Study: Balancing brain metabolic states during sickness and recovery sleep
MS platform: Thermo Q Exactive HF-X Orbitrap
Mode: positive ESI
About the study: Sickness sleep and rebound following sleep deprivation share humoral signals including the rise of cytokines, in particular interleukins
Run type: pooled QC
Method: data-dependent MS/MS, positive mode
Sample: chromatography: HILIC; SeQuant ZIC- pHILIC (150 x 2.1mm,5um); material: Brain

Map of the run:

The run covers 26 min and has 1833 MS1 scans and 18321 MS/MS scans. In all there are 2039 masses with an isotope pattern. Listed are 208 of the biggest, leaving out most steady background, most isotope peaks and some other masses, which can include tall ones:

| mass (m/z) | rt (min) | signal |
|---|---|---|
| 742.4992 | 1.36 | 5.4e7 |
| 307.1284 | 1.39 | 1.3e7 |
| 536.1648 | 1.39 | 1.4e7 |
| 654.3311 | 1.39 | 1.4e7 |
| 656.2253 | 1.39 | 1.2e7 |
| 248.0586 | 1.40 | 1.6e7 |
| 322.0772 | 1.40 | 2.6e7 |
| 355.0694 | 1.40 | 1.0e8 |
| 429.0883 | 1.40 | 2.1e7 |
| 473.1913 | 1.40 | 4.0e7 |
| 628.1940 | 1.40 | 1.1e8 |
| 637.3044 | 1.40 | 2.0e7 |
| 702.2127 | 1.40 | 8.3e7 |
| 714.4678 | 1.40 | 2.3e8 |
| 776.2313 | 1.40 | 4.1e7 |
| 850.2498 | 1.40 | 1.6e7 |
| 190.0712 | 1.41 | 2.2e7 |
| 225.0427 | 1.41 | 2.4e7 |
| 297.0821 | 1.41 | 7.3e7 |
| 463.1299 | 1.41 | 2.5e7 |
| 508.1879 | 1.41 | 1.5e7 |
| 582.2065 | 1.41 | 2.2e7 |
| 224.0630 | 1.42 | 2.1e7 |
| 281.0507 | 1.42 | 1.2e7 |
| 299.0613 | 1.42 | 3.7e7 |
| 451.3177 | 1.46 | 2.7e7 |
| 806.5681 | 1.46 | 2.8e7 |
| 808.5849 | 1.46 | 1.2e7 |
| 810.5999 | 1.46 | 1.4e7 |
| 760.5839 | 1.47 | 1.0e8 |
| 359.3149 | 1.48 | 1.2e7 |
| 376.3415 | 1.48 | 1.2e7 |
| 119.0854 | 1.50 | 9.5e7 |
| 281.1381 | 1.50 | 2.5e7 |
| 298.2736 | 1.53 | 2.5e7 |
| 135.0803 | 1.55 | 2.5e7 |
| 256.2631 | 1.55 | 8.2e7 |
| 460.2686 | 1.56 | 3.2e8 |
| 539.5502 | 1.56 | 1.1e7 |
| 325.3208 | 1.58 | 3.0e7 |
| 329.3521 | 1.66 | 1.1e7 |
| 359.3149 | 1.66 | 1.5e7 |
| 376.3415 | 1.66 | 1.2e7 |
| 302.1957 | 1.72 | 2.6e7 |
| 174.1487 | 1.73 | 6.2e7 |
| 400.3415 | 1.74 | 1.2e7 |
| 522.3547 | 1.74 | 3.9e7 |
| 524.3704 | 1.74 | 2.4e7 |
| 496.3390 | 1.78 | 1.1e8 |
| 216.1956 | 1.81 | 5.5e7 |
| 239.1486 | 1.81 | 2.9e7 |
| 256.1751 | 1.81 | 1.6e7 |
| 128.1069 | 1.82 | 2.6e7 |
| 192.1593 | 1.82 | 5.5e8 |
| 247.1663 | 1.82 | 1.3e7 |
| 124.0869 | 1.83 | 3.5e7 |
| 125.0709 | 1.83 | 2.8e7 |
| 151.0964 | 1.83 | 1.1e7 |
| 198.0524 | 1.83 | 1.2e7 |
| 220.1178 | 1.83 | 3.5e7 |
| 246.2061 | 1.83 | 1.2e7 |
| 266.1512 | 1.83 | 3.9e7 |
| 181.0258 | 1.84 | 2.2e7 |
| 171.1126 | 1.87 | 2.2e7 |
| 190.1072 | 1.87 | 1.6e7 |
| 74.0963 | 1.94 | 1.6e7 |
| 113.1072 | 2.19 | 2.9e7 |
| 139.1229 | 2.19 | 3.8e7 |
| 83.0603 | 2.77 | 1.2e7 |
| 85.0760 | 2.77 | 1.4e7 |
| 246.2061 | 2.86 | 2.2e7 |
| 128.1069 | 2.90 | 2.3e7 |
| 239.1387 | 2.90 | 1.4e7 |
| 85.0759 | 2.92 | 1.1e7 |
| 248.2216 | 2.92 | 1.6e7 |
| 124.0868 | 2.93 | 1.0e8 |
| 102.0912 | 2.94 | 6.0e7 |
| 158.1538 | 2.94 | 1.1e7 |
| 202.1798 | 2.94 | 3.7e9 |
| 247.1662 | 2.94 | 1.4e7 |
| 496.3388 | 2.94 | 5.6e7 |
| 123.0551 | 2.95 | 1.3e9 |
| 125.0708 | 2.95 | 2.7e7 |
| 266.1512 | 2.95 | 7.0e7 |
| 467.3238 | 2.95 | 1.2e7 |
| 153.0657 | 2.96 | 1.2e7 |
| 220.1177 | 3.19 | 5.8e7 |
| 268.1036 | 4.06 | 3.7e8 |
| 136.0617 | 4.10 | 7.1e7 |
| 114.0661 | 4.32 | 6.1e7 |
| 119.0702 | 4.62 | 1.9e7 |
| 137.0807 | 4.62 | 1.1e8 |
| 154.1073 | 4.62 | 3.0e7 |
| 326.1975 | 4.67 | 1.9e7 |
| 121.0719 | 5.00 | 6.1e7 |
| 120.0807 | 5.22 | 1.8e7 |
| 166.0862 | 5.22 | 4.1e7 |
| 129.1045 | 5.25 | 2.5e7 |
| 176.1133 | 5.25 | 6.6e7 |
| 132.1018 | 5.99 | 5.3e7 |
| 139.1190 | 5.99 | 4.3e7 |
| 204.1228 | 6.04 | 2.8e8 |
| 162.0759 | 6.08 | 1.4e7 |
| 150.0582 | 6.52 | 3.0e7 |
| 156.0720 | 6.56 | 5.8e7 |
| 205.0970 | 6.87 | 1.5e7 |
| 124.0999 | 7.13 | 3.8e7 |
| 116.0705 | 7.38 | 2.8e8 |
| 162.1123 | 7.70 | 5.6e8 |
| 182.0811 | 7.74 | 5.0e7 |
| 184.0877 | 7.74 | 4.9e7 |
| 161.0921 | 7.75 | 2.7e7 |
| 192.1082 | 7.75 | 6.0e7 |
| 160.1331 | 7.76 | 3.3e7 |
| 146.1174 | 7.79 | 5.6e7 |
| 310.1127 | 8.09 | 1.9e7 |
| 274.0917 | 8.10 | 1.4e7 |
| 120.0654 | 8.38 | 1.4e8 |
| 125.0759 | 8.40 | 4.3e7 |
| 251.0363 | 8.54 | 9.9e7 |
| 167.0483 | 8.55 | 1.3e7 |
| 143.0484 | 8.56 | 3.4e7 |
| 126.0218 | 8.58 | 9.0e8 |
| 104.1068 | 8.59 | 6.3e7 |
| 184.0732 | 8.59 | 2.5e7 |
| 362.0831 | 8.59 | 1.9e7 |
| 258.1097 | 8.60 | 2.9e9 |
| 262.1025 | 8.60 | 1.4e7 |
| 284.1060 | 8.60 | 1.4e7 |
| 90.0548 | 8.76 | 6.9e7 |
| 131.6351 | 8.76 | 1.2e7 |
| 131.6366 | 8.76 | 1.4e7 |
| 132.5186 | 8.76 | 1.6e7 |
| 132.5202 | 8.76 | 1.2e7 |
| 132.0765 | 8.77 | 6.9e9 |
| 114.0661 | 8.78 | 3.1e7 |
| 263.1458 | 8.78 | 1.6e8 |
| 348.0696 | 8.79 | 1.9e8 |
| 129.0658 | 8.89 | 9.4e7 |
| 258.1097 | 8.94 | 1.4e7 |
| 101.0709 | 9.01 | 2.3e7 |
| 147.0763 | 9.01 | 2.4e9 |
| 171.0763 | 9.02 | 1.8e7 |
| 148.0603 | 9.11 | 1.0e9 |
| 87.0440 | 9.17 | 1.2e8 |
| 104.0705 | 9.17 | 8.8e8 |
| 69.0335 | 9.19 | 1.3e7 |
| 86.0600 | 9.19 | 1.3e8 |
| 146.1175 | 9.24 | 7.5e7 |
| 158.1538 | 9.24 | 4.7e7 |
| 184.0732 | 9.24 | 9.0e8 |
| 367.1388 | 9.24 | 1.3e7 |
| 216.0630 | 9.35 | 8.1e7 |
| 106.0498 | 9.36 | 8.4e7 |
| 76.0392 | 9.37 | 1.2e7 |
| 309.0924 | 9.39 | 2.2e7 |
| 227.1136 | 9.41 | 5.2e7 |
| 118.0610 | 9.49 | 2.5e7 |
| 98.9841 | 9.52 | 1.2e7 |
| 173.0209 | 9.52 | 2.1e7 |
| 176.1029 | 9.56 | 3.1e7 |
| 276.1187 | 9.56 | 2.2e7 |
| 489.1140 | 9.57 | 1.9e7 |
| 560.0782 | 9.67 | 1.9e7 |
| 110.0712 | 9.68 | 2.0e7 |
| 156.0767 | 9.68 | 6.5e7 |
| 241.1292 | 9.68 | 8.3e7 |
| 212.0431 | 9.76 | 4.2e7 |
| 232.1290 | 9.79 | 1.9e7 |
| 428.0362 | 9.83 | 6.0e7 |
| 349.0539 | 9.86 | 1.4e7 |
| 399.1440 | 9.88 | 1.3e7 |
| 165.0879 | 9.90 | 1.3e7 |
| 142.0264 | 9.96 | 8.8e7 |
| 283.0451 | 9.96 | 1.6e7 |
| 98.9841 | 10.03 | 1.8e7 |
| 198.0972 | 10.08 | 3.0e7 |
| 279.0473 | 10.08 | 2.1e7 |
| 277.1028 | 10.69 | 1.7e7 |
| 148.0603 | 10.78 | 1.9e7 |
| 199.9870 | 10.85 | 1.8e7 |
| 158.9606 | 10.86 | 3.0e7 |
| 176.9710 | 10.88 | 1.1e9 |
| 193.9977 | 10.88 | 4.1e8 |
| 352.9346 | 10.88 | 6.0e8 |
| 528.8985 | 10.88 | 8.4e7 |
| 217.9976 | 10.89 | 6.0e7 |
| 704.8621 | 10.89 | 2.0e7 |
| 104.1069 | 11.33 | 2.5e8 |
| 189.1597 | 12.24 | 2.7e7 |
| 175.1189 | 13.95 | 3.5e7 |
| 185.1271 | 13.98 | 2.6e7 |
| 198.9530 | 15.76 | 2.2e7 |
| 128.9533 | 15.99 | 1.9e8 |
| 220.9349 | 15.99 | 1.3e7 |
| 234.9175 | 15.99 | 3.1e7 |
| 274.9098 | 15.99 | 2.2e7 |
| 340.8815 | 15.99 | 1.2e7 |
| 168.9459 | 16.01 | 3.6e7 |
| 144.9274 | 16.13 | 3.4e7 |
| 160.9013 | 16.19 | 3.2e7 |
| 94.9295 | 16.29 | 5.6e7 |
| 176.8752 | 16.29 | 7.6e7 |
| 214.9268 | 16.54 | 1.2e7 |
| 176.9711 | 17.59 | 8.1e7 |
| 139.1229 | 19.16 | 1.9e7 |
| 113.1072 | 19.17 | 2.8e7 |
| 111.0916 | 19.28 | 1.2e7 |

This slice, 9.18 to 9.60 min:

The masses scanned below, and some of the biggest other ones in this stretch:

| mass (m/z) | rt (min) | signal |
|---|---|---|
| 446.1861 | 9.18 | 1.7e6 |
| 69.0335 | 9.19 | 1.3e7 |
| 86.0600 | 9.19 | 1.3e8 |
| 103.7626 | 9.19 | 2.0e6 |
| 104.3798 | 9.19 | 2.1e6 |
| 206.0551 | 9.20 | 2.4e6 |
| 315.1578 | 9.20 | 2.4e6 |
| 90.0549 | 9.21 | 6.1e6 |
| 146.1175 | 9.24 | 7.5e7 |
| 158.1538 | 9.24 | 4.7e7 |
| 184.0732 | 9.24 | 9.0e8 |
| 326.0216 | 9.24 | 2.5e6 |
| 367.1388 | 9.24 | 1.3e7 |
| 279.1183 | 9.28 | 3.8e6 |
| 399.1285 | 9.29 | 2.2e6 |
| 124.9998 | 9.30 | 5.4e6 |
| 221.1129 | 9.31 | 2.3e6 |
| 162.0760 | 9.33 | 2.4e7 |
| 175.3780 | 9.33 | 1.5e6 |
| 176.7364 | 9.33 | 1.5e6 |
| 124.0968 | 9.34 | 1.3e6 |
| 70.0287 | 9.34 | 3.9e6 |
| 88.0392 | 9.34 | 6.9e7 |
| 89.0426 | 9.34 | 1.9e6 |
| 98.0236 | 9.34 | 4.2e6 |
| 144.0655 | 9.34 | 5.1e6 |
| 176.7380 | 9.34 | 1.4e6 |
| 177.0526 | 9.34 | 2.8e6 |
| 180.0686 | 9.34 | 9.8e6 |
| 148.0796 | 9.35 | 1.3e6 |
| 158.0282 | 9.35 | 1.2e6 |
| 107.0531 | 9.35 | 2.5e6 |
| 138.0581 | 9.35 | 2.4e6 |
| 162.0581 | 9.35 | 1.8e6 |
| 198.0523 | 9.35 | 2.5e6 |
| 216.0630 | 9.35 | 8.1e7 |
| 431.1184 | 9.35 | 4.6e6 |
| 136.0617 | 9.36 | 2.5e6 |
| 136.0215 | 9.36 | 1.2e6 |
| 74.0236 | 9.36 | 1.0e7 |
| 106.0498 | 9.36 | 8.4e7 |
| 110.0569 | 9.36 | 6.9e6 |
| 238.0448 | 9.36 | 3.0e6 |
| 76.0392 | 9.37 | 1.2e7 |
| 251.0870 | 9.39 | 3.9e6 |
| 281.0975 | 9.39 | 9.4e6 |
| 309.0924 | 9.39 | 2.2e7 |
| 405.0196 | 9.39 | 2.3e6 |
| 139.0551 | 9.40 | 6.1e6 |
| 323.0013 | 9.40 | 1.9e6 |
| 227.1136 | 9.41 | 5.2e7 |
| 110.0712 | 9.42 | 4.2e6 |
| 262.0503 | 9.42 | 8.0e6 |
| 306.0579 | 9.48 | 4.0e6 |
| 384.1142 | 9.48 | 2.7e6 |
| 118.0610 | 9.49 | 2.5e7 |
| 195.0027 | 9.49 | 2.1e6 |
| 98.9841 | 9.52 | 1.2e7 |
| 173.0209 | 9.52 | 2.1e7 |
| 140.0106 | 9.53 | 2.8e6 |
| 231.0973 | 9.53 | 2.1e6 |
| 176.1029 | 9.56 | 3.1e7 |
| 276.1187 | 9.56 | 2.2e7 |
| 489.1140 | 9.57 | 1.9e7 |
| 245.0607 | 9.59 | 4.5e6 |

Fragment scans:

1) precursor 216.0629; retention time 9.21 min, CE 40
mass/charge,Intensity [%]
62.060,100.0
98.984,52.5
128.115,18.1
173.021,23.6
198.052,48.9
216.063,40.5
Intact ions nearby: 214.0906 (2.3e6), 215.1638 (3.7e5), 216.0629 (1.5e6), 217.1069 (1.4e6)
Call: [M+H]+ of C5H14NO6P, probably glycerol-3-phosphoethanolamine, NCCOP(=O)(O)OCC(O)CO. (p = 0.87). Class: Glycerophospholipids.
Peak assignments:
  62.060: C2H8NO+
  98.984: H4O4P+
  173.021: C3H10O6P+
  198.052: C5H13NO5P+
  216.063: precursor
Candidates for C5H14NO6P [M+H]+, with the chance of each:
  glycerol-3-phosphoethanolamine, NCCOP(=O)(O)OCC(O)CO (87%)
  not listed (13%)

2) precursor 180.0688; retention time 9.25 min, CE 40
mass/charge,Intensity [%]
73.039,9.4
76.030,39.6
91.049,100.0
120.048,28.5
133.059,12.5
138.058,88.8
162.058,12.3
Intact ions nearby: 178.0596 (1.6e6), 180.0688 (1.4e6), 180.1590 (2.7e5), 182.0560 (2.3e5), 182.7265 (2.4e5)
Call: Best ion formula, uncertain: C6H14NO3S+. This ion alone may not settle the call. (p = 0.63).
Peak assignments:
  76.030: C6H4+•
  120.048: C4H10NOS+
  138.058: C4H12NO2S+
  162.058: C6H12NO2S+

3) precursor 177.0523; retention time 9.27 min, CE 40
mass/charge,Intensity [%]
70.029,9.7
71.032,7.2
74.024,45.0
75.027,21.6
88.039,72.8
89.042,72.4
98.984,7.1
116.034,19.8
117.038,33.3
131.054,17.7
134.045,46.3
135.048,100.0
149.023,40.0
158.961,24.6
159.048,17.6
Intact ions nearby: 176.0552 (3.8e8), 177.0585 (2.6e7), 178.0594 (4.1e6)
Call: Fragments with one fitting formula: 116.034 C4H6NO3+, 88.039 C3H6NO2+, 74.024 C2H4NO2+, 70.029 C3H4NO+. Formula: undetermined. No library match. The spectrum may be mixed.

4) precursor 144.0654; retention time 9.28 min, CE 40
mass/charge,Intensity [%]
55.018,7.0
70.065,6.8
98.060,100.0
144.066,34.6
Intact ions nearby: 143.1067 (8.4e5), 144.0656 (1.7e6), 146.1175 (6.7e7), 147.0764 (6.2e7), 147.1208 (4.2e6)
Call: Ion C6H10NO3+, likely [M+H]+ of C6H9NO3; structure open. (p = 0.79).
Peak assignments:
  55.018: C3H3O+
  70.065: C4H8N+
  98.060: C5H8NO+
  144.066: precursor
Candidates for C6H9NO3 [M+H]+, with the chance of each:
  O=C1CCCC(C(=O)O)N1 (14%)
  2-methyl-3-oxopyrrolidine-2-carboxylic acid, CC1(C(=O)O)NCCC1=O (8%)
  [(2R)-1-methyl-5-oxopyrrolidin-2-yl] formate, CN1C(=O)CCC1OC=O (5%)
  not listed (73%)

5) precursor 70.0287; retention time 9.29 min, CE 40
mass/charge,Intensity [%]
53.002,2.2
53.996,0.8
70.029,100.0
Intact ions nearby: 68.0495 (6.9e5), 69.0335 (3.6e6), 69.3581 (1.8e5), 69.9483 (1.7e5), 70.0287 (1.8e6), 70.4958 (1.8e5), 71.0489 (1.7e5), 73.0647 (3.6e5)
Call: Best ion formula, uncertain: C3H4NO+. A better scan would help confirm this. (p = 0.90).
Peak assignments:
  53.002: C3HO+
  70.029: precursor

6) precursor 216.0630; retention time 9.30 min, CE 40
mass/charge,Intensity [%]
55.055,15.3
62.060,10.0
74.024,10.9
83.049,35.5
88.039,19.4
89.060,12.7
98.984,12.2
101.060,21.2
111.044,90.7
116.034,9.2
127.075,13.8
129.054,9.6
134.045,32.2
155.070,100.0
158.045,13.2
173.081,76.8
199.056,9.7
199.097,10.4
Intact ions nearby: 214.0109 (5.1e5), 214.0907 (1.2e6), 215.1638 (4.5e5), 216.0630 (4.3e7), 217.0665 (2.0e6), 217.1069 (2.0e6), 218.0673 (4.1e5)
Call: [M+H]+ of C5H14NO6P, probably glycerol-3-phosphoethanolamine, NCCOP(=O)(O)OCC(O)CO. (p = 0.81). Class: Glycerophospholipids. A better scan would help confirm this.
Peak assignments:
  55.055: C4H7+
  62.060: C2H8NO+
  74.024: C2H4NO2+
  83.049: C5H7O+
  88.039: C3H6NO2+
  89.060: C4H9O2+
  98.984: H4O4P+
  101.060: C5H9O2+
  116.034: C4H6NO3+
Candidates for C5H14NO6P [M+H]+, with the chance of each:
  glycerol-3-phosphoethanolamine, NCCOP(=O)(O)OCC(O)CO (81%)
  not listed (19%)

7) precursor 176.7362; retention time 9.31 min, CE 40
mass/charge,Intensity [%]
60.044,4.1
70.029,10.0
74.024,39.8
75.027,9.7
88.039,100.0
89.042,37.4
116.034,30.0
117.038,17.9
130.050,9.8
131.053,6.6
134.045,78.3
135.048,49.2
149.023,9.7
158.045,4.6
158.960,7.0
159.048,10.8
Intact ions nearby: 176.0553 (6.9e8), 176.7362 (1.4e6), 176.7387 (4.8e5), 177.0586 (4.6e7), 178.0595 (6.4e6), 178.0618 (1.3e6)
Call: Formula: undetermined. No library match. The spectrum may be mixed.

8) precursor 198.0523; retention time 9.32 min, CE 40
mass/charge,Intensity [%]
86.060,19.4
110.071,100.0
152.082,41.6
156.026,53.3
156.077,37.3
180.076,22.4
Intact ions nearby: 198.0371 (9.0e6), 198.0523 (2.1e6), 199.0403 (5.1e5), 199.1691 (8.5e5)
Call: Appears at about the same time as scan 1, whose fragments include this mass, so it may be a piece formed before the scan. Without that clue: Best ion formula, uncertain: C5H13NO5P+. This ion alone may not settle the call. The spectrum may be mixed.

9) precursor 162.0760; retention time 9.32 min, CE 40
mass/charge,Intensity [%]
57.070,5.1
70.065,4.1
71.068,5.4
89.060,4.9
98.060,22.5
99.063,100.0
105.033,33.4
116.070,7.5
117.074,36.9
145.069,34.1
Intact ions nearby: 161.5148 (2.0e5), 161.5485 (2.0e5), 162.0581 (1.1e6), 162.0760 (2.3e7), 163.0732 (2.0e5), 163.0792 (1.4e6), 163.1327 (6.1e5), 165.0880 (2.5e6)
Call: Ion C6H12NO4+, likely [M+H]+ of C6H11NO4; structure open. Some main peaks are unassigned, so the spectrum may be mixed.

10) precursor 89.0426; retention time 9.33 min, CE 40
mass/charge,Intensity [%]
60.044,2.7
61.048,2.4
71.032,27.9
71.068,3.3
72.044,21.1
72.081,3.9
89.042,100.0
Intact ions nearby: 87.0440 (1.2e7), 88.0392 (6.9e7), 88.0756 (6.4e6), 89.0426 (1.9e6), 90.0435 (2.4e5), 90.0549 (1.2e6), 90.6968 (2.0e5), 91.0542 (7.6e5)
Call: Composition C3H6NO2+; not identified further. What was isolated is the M+1 isotope of that ion.

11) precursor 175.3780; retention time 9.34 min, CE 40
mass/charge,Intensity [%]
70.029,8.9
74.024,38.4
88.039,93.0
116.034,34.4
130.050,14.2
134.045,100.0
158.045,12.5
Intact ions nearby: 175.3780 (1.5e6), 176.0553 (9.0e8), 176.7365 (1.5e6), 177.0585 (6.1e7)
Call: Formula: undetermined. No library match.

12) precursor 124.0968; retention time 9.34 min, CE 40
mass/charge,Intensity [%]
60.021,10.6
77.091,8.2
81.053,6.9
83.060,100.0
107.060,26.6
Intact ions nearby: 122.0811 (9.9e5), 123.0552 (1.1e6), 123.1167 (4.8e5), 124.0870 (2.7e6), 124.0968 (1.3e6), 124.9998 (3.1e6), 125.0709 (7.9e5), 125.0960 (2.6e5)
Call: Formula: undetermined. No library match. The spectrum may be mixed.

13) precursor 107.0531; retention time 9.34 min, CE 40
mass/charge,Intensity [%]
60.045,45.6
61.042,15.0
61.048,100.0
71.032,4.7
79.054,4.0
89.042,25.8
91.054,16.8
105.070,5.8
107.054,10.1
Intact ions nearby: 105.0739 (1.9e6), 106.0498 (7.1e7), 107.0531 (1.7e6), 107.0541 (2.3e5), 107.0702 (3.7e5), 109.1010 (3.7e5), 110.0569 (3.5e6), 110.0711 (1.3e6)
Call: Composition C3H8NO3+; not identified further. What was isolated is the M+1 isotope of that ion.

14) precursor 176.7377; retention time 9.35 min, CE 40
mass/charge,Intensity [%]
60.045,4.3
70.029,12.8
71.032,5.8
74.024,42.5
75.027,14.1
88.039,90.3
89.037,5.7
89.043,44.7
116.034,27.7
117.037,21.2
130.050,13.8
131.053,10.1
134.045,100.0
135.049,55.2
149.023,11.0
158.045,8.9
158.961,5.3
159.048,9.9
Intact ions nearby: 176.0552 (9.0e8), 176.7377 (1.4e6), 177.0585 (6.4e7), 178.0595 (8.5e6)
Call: Formula: undetermined. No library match. The spectrum may be mixed.

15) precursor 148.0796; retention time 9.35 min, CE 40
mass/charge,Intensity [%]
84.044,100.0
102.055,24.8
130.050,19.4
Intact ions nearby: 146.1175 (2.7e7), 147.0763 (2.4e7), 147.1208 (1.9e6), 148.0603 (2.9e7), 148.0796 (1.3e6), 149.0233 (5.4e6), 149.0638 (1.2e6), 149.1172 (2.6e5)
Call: [M+H]+ of C5H10N2O3, probably Glutamine, NC(=O)CCC(N)C(=O)O. What was isolated is the M+1 isotope of that ion. (p = 0.85) The spectrum may be mixed.

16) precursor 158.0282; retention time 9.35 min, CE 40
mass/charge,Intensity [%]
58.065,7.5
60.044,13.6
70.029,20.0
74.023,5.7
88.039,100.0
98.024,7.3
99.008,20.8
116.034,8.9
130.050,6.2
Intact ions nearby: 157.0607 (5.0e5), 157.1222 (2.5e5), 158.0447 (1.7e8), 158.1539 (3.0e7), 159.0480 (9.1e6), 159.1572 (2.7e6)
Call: Fragments with one fitting formula: 98.024 C4H4NO2+, 88.039 C3H6NO2+, 74.023 C2H4NO2+, 70.029 C3H4NO+, 60.044 C2H6NO+. Formula: undetermined. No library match. The spectrum may be mixed.

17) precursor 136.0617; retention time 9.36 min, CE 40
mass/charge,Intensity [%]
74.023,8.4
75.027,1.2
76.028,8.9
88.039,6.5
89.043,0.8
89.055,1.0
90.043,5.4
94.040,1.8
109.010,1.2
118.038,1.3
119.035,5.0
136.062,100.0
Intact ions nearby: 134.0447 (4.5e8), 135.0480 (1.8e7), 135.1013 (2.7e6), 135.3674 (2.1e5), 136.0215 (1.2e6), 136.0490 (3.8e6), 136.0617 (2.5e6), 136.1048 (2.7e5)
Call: Best ion formula, uncertain: C5H6N5+. Possibly formed in the source. The spectrum may be mixed.

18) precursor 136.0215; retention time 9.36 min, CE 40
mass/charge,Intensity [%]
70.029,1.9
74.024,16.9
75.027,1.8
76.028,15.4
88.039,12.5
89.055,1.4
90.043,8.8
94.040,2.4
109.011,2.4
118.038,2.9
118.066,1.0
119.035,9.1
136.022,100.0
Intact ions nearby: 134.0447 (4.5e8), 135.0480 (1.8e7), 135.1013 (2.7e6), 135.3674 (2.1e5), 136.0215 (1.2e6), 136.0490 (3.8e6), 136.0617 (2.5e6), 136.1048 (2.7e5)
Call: Best ion formula, uncertain: C7H6NS+. A better scan would help confirm this. The spectrum may be mixed.

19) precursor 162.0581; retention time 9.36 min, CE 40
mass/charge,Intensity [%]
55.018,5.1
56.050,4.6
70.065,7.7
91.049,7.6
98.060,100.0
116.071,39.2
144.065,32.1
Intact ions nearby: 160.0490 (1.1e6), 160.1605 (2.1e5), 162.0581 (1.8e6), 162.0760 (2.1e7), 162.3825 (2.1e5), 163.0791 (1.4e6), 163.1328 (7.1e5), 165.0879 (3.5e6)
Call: Elutes with scan 2, which has this ion among its fragments, so it may be a piece broken off in the ion source. Without that clue: Best ion formula, uncertain: C6H12NO2S+. (p = 0.78) The spectrum may be mixed.
Peak assignments:
  55.018: C3H3O+
  56.050: C3H6N+
  70.065: C4H8N+
  98.060: C5H8NO+
  116.071: C5H10NO2+

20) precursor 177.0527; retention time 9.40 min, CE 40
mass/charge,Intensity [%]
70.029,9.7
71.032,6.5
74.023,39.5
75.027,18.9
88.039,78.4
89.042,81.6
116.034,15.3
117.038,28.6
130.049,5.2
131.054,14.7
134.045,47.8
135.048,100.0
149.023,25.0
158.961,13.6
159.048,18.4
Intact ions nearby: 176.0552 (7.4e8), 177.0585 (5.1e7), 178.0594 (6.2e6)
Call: Fragments with one fitting formula: 70.029 C3H4NO+. Formula: undetermined. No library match. The spectrum may be mixed.

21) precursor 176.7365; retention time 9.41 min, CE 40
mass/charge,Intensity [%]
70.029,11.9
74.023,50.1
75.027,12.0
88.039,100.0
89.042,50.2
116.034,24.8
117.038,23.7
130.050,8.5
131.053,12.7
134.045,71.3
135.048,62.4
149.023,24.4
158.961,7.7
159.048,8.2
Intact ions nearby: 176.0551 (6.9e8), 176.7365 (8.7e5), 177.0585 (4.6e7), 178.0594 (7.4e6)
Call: Formula: undetermined. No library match. The spectrum may be mixed.

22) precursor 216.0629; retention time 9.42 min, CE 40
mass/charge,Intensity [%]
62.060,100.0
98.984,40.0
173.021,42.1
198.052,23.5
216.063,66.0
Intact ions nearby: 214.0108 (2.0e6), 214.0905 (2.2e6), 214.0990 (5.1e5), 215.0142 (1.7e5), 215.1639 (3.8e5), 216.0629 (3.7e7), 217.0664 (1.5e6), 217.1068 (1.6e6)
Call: [M+H]+ of C5H14NO6P, probably glycerol-3-phosphoethanolamine, NCCOP(=O)(O)OCC(O)CO. (p = 0.87). Class: Glycerophospholipids.
Peak assignments:
  62.060: C2H8NO+
  98.984: H4O4P+
  173.021: C3H10O6P+
  198.052: C5H13NO5P+
  216.063: precursor
Candidates for C5H14NO6P [M+H]+, with the chance of each:
  glycerol-3-phosphoethanolamine, NCCOP(=O)(O)OCC(O)CO (87%)
  not listed (13%)

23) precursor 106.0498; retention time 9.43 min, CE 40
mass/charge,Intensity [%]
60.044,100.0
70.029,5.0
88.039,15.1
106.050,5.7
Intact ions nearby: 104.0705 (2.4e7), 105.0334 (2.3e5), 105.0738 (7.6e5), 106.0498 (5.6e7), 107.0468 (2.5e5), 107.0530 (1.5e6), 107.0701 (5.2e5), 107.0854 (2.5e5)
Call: SERINE, NC(CO)C(=O)O; C3H7NO3, [M+H]+. No standard was run. (p = 0.92).
Peak assignments:
  60.044: C2H6NO+
  70.029: C3H4NO+
  88.039: C3H6NO2+
  106.050: precursor
Candidates for C3H7NO3 [M+H]+, with the chance of each:
  SERINE, NC(CO)C(=O)O (92%)
  not listed (8%)

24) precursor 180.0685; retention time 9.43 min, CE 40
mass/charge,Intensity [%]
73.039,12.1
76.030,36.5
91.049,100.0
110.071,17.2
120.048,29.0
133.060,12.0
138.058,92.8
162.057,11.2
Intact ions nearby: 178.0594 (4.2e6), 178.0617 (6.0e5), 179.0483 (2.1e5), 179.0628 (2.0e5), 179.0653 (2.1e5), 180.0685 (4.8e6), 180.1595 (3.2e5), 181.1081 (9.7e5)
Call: Best ion formula, uncertain: C6H14NO3S+. This ion alone may not settle the call. (p = 0.63).
Peak assignments:
  76.030: C6H4+•
  120.048: C4H10NOS+
  138.058: C4H12NO2S+
  162.057: C6H12NO2S+

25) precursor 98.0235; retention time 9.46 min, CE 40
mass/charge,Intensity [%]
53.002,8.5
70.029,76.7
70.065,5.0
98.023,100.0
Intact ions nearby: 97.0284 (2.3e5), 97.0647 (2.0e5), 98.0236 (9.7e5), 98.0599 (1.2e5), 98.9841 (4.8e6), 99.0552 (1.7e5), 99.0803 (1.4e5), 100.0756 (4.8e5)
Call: Ion C4H4NO2+, likely [M+H]+ of C4H3NO2; structure open. (p = 0.87).
Peak assignments:
  53.002: C3HO+
  70.029: C3H4NO+
  98.023: precursor
Candidates for C4H3NO2 [M+H]+, with the chance of each:
  Maleimide, O=C1C=CC(=O)N1 (39%)
  5-iminofuran-2-one, N=C1C=CC(=O)O1 (9%)
  3-iminocyclobutane-1,2-dione, N=C1CC(=O)C1=O (7%)
  1H-pyrrole-2,3-dione, O=C1C=CNC1=O (6%)
  3-iminofuran-2-one, N=C1C=COC1=O (3%)
  not listed (36%)

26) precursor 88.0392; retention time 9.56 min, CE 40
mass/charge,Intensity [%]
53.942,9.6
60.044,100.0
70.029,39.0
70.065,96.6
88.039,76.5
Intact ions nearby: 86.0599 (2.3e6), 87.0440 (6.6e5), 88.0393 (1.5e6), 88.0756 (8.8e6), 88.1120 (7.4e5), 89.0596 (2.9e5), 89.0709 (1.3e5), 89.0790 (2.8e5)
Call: This mass peaks at the same time as that of scan 6, whose fragments include this mass, so it may be a piece broken off in the ion source. From this scan alone: Ion C3H6NO2+, likely [M+H]+ of C3H5NO2; structure open. (p = 0.97).
Peak assignments:
  60.044: C2H6NO+
  70.029: C3H4NO+
  88.039: precursor
Candidates for C3H5NO2 [M+H]+, with the chance of each:
  Dehydroalanine, C=C(N)C(=O)O (15%)
  2-Oxazolidinone, O=C1NCCO1 (15%)
  aziridine-2-carboxylic acid, O=C(O)C1CN1 (3%)
  not listed (67%)

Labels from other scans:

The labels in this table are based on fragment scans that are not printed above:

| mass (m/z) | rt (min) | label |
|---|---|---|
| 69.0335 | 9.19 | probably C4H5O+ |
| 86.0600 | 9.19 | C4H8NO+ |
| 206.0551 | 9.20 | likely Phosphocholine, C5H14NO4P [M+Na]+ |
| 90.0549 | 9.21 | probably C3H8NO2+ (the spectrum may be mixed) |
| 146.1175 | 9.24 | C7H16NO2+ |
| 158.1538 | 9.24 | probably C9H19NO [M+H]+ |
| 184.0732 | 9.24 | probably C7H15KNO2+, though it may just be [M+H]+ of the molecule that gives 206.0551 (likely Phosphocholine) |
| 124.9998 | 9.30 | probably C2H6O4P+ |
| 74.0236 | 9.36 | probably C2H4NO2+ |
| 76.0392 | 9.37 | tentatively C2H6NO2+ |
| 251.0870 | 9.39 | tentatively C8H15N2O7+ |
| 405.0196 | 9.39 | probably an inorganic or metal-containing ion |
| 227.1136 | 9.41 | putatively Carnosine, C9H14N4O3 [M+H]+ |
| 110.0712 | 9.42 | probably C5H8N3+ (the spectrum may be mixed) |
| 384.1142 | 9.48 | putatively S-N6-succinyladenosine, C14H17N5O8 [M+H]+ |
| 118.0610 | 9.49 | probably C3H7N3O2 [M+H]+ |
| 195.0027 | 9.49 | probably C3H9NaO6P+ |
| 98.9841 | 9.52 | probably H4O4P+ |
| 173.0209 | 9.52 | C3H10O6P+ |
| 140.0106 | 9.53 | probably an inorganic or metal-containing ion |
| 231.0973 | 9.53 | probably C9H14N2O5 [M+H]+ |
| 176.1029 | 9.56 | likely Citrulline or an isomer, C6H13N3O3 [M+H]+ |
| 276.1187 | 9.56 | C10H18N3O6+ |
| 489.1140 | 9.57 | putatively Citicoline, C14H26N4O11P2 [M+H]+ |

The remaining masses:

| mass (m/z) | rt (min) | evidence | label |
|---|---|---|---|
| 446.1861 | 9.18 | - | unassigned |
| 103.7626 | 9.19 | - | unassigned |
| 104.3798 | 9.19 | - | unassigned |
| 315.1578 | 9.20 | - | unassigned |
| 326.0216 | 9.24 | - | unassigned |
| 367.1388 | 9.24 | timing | probably [2M+H]+ of the molecule that gives 206.0551 (likely Phosphocholine) |
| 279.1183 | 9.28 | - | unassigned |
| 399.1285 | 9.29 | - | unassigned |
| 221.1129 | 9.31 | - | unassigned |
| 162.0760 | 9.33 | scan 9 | probably C6H11NO4 [M+H]+ (the spectrum may be mixed) |
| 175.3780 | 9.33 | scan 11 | unassigned |
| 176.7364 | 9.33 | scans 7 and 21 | unassigned |
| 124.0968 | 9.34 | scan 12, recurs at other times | unassigned (perhaps background, or a peak's tail) |
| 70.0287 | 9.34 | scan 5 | tentatively C3H4NO+ |
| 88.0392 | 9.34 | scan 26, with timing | probably [M+H-H2O]+ of the molecule that gives 106.0498 (SERINE) |
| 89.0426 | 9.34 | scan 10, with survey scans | probably an isotope peak of 88.0392 |
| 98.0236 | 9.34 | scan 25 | probably C4H3NO2 [M+H]+ |
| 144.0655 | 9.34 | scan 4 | probably C6H9NO3 [M+H]+ |
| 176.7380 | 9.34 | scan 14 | unassigned |
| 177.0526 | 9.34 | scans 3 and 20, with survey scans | probably an isotope peak of 176.0552 |
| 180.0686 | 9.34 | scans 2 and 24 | tentatively C6H14NO3S+ |
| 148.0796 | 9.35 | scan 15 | perhaps an isotope peak of C5H11N2O3+ |
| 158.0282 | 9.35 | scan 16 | unassigned |
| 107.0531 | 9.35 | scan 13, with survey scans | probably an isotope peak of 106.0498 |
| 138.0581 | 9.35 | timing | probably an in-source fragment of the molecule that gives 180.0686 (tentatively C6H14NO3S+) |
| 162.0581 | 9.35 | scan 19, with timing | C6H12NO2S+, probably an in-source fragment of the molecule that gives 180.0686 (tentatively C6H14NO3S+) |
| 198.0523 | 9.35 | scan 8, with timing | C5H13NO5P+, probably an in-source fragment of the molecule that gives 216.0630 (likely glycerol-3-phosphoethanolamine) |
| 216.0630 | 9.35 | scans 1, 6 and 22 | likely glycerol-3-phosphoethanolamine, C5H14NO6P [M+H]+ |
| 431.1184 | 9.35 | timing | probably [2M+H]+ of the molecule that gives 216.0630 (likely glycerol-3-phosphoethanolamine) |
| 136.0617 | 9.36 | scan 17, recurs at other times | tentatively C5H6N5+ (the spectrum may be mixed) (perhaps background, or a peak's tail) |
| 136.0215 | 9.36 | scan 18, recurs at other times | tentatively C7H6NS+ (the spectrum may be mixed) (perhaps background, or a peak's tail) |
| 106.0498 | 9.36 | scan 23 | SERINE, C3H7NO3 [M+H]+ |
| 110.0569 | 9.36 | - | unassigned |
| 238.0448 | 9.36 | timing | probably [M+Na]+ of the molecule that gives 216.0630 (likely glycerol-3-phosphoethanolamine) |
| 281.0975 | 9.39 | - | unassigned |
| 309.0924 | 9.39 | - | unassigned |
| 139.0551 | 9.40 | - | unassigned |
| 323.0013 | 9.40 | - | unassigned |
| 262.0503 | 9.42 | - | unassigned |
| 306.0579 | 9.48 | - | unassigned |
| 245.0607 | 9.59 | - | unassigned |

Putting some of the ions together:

- At 9.20 min, 2 masses probably come from one molecule, likely Phosphocholine (C5H14NO4P): 206.0551 [M+Na]+ and 367.1388 [2M+H]+.
- At 9.35 min, 4 masses probably come from one molecule, likely glycerol-3-phosphoethanolamine (C5H14NO6P): 216.0630 [M+H]+, 238.0448 [M+Na]+, 431.1184 [2M+H]+ and 198.0523 fragment.
- At 9.36 min, 2 masses probably come from one molecule, SERINE (C3H7NO3): 106.0498 [M+H]+ and 88.0392 [M+H-H2O]+.